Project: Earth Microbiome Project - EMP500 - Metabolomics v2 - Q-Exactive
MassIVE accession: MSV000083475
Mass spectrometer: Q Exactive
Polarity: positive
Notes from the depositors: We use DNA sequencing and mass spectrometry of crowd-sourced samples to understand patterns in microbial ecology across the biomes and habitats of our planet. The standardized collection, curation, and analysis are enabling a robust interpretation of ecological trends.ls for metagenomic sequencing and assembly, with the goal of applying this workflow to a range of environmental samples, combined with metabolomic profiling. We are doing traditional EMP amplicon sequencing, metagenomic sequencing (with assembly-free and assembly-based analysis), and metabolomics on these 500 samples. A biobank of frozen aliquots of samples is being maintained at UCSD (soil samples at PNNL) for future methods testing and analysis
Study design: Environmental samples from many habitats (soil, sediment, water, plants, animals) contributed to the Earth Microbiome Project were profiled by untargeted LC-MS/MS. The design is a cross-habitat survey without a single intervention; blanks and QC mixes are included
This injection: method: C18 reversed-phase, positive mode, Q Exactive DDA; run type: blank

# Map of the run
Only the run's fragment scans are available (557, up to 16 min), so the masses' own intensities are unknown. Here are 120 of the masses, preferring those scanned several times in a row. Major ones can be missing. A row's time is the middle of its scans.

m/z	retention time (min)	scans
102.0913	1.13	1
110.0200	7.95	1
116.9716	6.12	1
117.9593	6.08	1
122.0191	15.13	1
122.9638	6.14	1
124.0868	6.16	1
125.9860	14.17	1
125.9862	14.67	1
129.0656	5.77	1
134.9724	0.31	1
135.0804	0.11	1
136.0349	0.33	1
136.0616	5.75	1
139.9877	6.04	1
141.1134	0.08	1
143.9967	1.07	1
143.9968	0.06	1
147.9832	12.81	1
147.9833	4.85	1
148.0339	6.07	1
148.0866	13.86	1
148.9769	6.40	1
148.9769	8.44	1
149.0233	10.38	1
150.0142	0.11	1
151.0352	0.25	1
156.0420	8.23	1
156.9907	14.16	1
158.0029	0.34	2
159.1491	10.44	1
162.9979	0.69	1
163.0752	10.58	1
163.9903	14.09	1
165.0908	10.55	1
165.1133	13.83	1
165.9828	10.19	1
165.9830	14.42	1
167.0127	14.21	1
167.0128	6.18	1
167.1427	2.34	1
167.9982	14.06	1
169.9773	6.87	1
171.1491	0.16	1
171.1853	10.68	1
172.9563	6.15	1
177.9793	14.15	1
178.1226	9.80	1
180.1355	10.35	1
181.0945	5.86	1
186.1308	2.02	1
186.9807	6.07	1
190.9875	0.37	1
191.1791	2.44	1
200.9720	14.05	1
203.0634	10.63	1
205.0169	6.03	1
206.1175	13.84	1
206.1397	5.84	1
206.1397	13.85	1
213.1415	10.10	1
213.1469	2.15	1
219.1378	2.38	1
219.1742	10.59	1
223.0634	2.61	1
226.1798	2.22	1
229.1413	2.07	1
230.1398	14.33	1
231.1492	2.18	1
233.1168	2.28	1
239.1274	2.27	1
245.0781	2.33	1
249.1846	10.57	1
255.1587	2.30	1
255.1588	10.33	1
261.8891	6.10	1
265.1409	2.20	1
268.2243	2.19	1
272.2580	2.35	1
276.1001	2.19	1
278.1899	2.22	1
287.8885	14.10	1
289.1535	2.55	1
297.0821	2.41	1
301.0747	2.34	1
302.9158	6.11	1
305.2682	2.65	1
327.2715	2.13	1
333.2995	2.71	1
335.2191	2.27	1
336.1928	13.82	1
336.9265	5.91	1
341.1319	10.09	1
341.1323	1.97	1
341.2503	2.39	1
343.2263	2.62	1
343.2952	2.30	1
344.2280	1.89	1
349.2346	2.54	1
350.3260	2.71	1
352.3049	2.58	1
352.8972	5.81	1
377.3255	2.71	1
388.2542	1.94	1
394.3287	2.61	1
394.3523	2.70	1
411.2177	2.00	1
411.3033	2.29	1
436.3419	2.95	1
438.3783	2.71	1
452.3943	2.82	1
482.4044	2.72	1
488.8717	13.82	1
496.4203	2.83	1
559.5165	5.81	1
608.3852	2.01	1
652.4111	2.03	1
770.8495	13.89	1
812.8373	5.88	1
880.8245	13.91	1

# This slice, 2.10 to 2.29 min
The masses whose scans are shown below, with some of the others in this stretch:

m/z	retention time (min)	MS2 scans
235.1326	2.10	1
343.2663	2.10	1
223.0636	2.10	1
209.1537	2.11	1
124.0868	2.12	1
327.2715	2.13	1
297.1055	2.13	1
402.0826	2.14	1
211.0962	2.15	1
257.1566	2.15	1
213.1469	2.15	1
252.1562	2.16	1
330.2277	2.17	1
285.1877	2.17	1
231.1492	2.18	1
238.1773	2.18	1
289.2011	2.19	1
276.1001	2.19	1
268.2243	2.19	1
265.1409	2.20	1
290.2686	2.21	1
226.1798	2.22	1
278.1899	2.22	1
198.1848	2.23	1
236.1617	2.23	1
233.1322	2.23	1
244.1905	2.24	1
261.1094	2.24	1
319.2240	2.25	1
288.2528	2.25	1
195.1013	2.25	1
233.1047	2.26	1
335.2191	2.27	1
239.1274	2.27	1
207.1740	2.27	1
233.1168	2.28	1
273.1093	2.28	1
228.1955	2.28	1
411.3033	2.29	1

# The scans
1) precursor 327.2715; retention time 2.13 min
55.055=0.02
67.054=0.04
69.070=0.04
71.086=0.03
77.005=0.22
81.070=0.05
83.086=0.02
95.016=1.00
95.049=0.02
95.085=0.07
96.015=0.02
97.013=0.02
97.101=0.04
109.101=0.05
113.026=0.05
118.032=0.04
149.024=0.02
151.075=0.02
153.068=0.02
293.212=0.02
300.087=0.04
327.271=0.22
Low-mass fragments fit 109.101 C8H13+, 95.085 C7H11+, 81.070 C6H9+. Formula: undetermined. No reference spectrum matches.

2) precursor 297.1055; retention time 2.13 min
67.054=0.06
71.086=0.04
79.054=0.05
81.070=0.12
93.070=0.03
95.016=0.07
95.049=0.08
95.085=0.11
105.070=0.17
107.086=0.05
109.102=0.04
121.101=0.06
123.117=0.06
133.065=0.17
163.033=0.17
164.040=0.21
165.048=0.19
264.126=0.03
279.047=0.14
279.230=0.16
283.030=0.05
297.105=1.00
Likely formula C17H16N2OS ([M+H]+, ion C17H17N2OS+). A better scan would help confirm this.
Peaks: 67.054 C5H7+; 71.086 C5H11+; 79.054 C6H7+; 81.070 C6H9+; 93.070 C7H9+; 95.049 C6H7O+; 95.085 C7H11+; 105.070 C8H9+; 107.086 C8H11+; 121.101 C9H13+; 133.065 C9H9O+; 163.033 C8H7N2S+; 164.040 C8H8N2S+•; 165.048 C8H9N2S+; 264.126 C17H16N2O+•; 297.105 C17H17N2OS+ precursor
Ranked candidates for C17H16N2OS [M+H]+: Cc1nc2ccc(NC3CCc4c(O)cccc43)cc2s1 (8%); Cc1cccc2[nH]c(=S)n(C3CCOc4ccccc43)c12 (3%); something else (89%)

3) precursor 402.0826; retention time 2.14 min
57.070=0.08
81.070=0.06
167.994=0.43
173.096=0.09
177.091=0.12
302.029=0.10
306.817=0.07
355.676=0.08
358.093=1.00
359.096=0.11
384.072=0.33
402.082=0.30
Ion C16H16F3N3O4P+; neutral C16H15F3N3O4P, RDBE 10; structure open.
Peaks: 57.070 C4H9+; 81.070 C6H9+; 173.096 C12H13O+; 384.072 C16H14F3N3O3P+ (H2O lost); 402.082 C16H16F3N3O4P+ precursor

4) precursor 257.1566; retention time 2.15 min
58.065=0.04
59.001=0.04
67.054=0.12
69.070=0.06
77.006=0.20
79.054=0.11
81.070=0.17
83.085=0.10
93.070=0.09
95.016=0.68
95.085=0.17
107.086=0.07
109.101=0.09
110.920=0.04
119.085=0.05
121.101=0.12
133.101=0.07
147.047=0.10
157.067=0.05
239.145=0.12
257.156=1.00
Level 4: C14H25O2S+.
Peaks: 67.054 C5H7+; 69.070 C5H9+; 77.006 C2H5OS+; 79.054 C6H7+; 81.070 C6H9+; 83.085 C6H11+; 93.070 C7H9+; 95.016 C2H7O2S+; 95.085 C7H11+; 107.086 C8H11+; 109.101 C8H13+; 119.085 C9H11+; 121.101 C9H13+; 133.101 C10H13+; 147.047 C6H11O2S+; 157.067 C8H13OS+; 257.156 C14H25O2S+ precursor

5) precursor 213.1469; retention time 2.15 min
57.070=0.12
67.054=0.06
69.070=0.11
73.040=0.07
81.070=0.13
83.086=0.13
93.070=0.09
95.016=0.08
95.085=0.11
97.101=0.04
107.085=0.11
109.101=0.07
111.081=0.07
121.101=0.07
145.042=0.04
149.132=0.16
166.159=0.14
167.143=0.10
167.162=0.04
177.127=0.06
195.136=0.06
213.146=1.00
Precursor loses H2O to 195.136. Low-mass fragments fit 167.143 C11H19O+, 149.132 C11H17+, 121.101 C9H13+, 111.081 C7H11O+, 109.101 C8H13+, 107.085 C8H11+, 97.101 C7H13+, 95.085 C7H11+, 93.070 C7H9+, 83.086 C6H11+, 81.070 C6H9+, 69.070 C5H9+, 67.054 C5H7+, 57.070 C4H9+. Formula: undetermined. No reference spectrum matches.

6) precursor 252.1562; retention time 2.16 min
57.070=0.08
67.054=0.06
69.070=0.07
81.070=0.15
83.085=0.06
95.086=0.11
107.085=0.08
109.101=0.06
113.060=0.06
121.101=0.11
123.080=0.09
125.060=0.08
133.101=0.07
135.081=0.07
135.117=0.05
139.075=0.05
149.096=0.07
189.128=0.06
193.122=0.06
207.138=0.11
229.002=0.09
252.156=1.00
Ion formula probably C12H23NNaO3+. This ion alone may not settle the call.
Peaks: 57.070 C4H9+; 67.054 C5H7+; 69.070 C5H9+; 81.070 C6H9+; 83.085 C6H11+; 95.086 C7H11+; 107.085 C8H11+; 109.101 C8H13+; 113.060 C6H9O2+; 121.101 C9H13+; 123.080 C8H11O+; 125.060 C7H9O2+; 133.101 C10H13+; 135.081 C9H11O+; 135.117 C10H15+; 139.075 C8H11O2+; 149.096 C10H13O+; 193.122 C12H17O2+; 252.156 C12H23NNaO3+ precursor

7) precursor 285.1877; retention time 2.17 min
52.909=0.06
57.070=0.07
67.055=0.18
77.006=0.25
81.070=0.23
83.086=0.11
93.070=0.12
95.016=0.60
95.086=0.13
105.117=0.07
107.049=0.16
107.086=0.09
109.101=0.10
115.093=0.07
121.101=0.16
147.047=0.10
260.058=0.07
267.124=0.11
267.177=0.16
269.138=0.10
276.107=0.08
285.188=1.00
Precursor ion composition C16H29O2S+; no structure assigned.
Peaks: 57.070 C4H9+; 67.055 C5H7+; 77.006 C2H5OS+; 81.070 C6H9+; 83.086 C6H11+; 93.070 C7H9+; 95.016 C2H7O2S+; 95.086 C7H11+; 107.049 C7H7O+; 107.086 C8H11+; 109.101 C8H13+; 121.101 C9H13+; 147.047 C6H11O2S+; 267.177 C16H27OS+ (H2O lost); 285.188 C16H29O2S+ precursor

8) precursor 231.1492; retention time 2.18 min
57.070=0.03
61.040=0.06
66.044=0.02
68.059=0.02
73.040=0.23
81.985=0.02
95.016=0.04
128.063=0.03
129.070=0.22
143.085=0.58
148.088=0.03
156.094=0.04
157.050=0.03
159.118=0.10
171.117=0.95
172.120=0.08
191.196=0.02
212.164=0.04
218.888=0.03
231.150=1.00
Likely formula C14H18N2O ([M+H]+, ion C14H19N2O+).
Peaks: 73.040 C2H5N2O+; 129.070 C10H9+; 143.085 C11H11+ (C3H8N2O lost); 159.118 C12H15+ (C2H4N2O lost); 171.117 C13H15+ (CH4N2O lost); 231.150 C14H19N2O+ precursor
Ranked candidates for C14H18N2O [M+H]+: NC1=NC(CCC2(c3ccccc3)CC2)CO1 (10%); something else (90%)

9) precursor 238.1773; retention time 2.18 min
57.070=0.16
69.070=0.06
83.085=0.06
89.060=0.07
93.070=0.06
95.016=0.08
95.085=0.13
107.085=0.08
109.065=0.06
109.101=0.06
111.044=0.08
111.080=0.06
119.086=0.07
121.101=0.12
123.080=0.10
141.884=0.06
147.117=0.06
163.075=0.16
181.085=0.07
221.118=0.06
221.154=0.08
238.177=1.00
Composition C12H25NNaO2+; not identified further. This ion alone may not settle the call.
Peaks: 57.070 C4H9+; 69.070 C5H9+; 83.085 C6H11+; 93.070 C7H9+; 95.085 C7H11+; 107.085 C8H11+; 109.065 C7H9O+; 109.101 C8H13+; 111.080 C7H11O+; 119.086 C9H11+; 121.101 C9H13+; 123.080 C8H11O+; 147.117 C11H15+; 238.177 C12H25NNaO2+ precursor

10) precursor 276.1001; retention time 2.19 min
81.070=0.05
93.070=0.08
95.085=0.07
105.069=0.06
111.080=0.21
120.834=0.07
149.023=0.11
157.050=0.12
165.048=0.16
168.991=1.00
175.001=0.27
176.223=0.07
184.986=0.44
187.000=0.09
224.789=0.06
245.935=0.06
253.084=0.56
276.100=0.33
Low-mass fragments fit 157.050 C7H9O4+, 111.080 C7H11O+, 105.069 C8H9+, 95.085 C7H11+, 93.070 C7H9+, 81.070 C6H9+. Formula: undetermined. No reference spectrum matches.

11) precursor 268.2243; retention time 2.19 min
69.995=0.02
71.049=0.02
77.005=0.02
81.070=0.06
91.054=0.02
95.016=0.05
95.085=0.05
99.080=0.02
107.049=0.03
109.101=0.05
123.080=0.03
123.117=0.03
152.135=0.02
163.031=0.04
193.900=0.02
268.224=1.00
Composition C14H31NNaO2+; not identified further. This ion alone may not settle the call.

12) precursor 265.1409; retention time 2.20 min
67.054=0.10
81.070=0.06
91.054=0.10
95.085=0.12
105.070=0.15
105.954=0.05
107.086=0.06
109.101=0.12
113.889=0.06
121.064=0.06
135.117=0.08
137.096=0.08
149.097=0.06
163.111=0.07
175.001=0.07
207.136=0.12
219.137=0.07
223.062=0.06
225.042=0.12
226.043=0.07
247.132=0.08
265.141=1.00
Ion formula probably C13H22NaO4+.
Peaks: 67.054 C5H7+; 81.070 C6H9+; 91.054 C7H7+; 95.085 C7H11+; 105.070 C8H9+; 107.086 C8H11+; 109.101 C8H13+; 121.064 C8H9O+; 135.117 C10H15+; 137.096 C9H13O+; 149.097 C10H13O+; 163.111 C11H15O+; 207.136 C11H20NaO2+ (C2H2O2 lost); 265.141 C13H22NaO4+ precursor

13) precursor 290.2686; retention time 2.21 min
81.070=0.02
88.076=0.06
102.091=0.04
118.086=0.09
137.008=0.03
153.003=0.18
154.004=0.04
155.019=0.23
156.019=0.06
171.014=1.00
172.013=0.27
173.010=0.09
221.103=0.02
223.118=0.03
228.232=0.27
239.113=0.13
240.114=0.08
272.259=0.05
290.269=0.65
Composition C16H36NO3+; not identified further. A better scan would help confirm this. Much of the strong signal is not assigned to this ion.

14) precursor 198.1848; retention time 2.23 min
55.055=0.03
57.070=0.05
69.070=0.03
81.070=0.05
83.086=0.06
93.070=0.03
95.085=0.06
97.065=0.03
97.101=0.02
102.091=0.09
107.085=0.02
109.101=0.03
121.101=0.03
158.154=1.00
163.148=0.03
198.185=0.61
Composition C12H24NO+; not identified further.
Peaks: 57.070 C4H9+; 81.070 C6H9+; 83.086 C6H11+; 95.085 C7H11+; 158.154 C9H20NO+ (C3H4 lost); 198.185 C12H24NO+ precursor

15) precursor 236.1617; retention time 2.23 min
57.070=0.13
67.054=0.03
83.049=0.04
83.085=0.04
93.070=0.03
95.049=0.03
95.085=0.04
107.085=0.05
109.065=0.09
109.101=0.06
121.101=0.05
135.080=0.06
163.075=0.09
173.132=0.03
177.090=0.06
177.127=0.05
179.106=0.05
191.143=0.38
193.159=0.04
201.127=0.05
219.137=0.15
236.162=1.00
Low-mass fragments fit 109.101 C8H13+, 95.085 C7H11+, 83.085 C6H11+, 83.049 C5H7O+, 67.054 C5H7+, 57.070 C4H9+. Formula: undetermined. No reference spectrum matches.

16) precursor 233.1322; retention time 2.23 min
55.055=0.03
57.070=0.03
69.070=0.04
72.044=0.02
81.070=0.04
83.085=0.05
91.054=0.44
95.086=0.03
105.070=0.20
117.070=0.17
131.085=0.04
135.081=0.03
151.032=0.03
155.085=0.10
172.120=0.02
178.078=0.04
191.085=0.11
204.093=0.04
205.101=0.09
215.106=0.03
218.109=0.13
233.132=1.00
Composition C18H17+; not identified further.
Peaks: 55.055 C4H7+; 57.070 C4H9+; 69.070 C5H9+; 81.070 C6H9+; 83.085 C6H11+; 91.054 C7H7+; 95.086 C7H11+; 105.070 C8H9+; 117.070 C9H9+; 131.085 C10H11+; 155.085 C12H11+ (C6H6 lost); 191.085 C15H11+ (C3H6 lost); 205.101 C16H13+ (C2H4 lost); 218.109 C17H14+•; 233.132 C18H17+ precursor

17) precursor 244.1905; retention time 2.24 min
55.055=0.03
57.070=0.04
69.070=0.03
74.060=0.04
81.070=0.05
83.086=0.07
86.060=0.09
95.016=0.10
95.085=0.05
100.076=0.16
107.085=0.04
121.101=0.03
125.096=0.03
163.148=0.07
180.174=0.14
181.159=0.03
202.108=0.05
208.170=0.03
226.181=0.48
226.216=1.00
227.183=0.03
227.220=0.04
Likely formula C13H25NO3 ([M+H]+, ion C13H26NO3+).

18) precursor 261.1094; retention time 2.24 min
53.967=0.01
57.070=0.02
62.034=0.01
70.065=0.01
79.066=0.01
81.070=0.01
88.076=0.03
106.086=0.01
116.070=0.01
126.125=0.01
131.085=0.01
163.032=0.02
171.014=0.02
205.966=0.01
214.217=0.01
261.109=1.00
Low-mass fragments fit 131.085 C10H11+, 116.070 C5H10NO2+, 106.086 C4H12NO2+, 88.076 C4H10NO+, 81.070 C6H9+, 70.065 C4H8N+, 57.070 C4H9+. Possible markers: 70.065 (proline immonium). Formula: undetermined. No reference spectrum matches.

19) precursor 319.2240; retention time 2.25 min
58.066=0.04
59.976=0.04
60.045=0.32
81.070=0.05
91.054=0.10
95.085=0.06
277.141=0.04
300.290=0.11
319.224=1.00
Low-mass fragments fit 95.085 C7H11+, 91.054 C7H7+, 81.070 C6H9+, 60.045 C2H6NO+, 58.066 C3H8N+. Possible markers: 91.054 (benzyl or tropylium). Formula: undetermined. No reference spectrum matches.

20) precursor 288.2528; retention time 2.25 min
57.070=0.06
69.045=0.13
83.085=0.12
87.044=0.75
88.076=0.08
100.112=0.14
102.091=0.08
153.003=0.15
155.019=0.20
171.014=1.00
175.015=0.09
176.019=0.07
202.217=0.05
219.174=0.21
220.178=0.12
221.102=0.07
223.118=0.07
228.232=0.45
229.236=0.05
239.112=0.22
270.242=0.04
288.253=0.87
Likely formula C16H33NO3 ([M+H]+, ion C16H34NO3+).

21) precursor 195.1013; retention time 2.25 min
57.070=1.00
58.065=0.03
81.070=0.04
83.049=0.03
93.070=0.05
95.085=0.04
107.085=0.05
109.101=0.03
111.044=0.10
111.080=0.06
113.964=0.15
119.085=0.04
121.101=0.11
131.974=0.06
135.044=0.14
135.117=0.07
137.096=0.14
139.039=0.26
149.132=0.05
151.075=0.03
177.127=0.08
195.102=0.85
Likely formula C11H14O3 ([M+H]+, ion C11H15O3+).
Peaks: 57.070 C4H9+; 93.070 C7H9+; 107.085 C8H11+ (C3H4O3 lost); 111.044 C6H7O2+ (C5H8O lost); 111.080 C7H11O+ (C4H4O2 lost); 121.101 C9H13+ (C2H2O3 lost); 135.044 C8H7O2+ (C3H8O lost); 137.096 C9H13O+ (C2H2O2 lost); 139.039 C7H7O3+ (C4H8 lost); 195.102 C11H15O3+ precursor

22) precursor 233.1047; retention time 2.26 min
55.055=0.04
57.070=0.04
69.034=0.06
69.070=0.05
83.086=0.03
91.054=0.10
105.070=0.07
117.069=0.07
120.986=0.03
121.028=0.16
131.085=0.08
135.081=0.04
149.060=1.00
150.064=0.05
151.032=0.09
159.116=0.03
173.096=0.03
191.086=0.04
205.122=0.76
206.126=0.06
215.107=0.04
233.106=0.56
Low-mass fragments fit 131.085 C10H11+, 117.069 C9H9+, 105.070 C8H9+, 91.054 C7H7+, 69.070 C5H9+, 69.034 C4H5O+. Formula: undetermined. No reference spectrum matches.

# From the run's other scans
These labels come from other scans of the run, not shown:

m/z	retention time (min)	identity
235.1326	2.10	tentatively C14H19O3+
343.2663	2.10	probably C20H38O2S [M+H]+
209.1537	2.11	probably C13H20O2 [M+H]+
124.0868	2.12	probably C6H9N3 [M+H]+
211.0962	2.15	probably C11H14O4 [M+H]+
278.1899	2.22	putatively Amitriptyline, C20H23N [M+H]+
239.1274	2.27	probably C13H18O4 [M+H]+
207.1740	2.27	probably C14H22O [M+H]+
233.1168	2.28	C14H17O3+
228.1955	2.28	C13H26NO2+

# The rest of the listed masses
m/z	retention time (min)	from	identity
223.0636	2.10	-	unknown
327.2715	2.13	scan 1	unknown
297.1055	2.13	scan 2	probably C17H16N2OS [M+H]+
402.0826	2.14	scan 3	C16H16F3N3O4P+
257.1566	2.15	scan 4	C14H25O2S+
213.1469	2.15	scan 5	unknown
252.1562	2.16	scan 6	tentatively C12H23NNaO3+
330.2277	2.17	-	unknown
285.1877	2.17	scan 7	C16H29O2S+
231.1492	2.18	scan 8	probably C14H18N2O [M+H]+
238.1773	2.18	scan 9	probably C12H25NNaO2+
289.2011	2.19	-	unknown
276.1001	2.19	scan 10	unknown
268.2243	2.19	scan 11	probably C14H31NNaO2+
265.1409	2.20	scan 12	tentatively C13H22NaO4+
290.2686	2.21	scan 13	probably C16H36NO3+ (the spectrum may be mixed)
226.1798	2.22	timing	probably [M+H-H2O]+ of the molecule that gives 244.1905 (C13H25NO3)
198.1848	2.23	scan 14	C12H24NO+
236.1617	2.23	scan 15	unknown
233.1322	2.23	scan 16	C18H17+
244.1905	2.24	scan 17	probably C13H25NO3 [M+H]+
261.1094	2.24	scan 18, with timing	probably [M+Na]+ of the molecule that gives 239.1274 (C13H18O4)
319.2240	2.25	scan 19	unknown
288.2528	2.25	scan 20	probably C16H33NO3 [M+H]+
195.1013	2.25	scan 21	probably C11H14O3 [M+H]+
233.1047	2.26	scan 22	unknown
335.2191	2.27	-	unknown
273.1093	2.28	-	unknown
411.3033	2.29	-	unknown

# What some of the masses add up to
- At 2.24 min, 2 masses probably come from one molecule, C13H25NO3: 244.1905 [M+H]+ and 226.1798 [M+H-H2O]+.
- At 2.27 min, 2 masses probably come from one molecule, C13H18O4: 239.1274 [M+H]+ and 261.1094 [M+Na]+.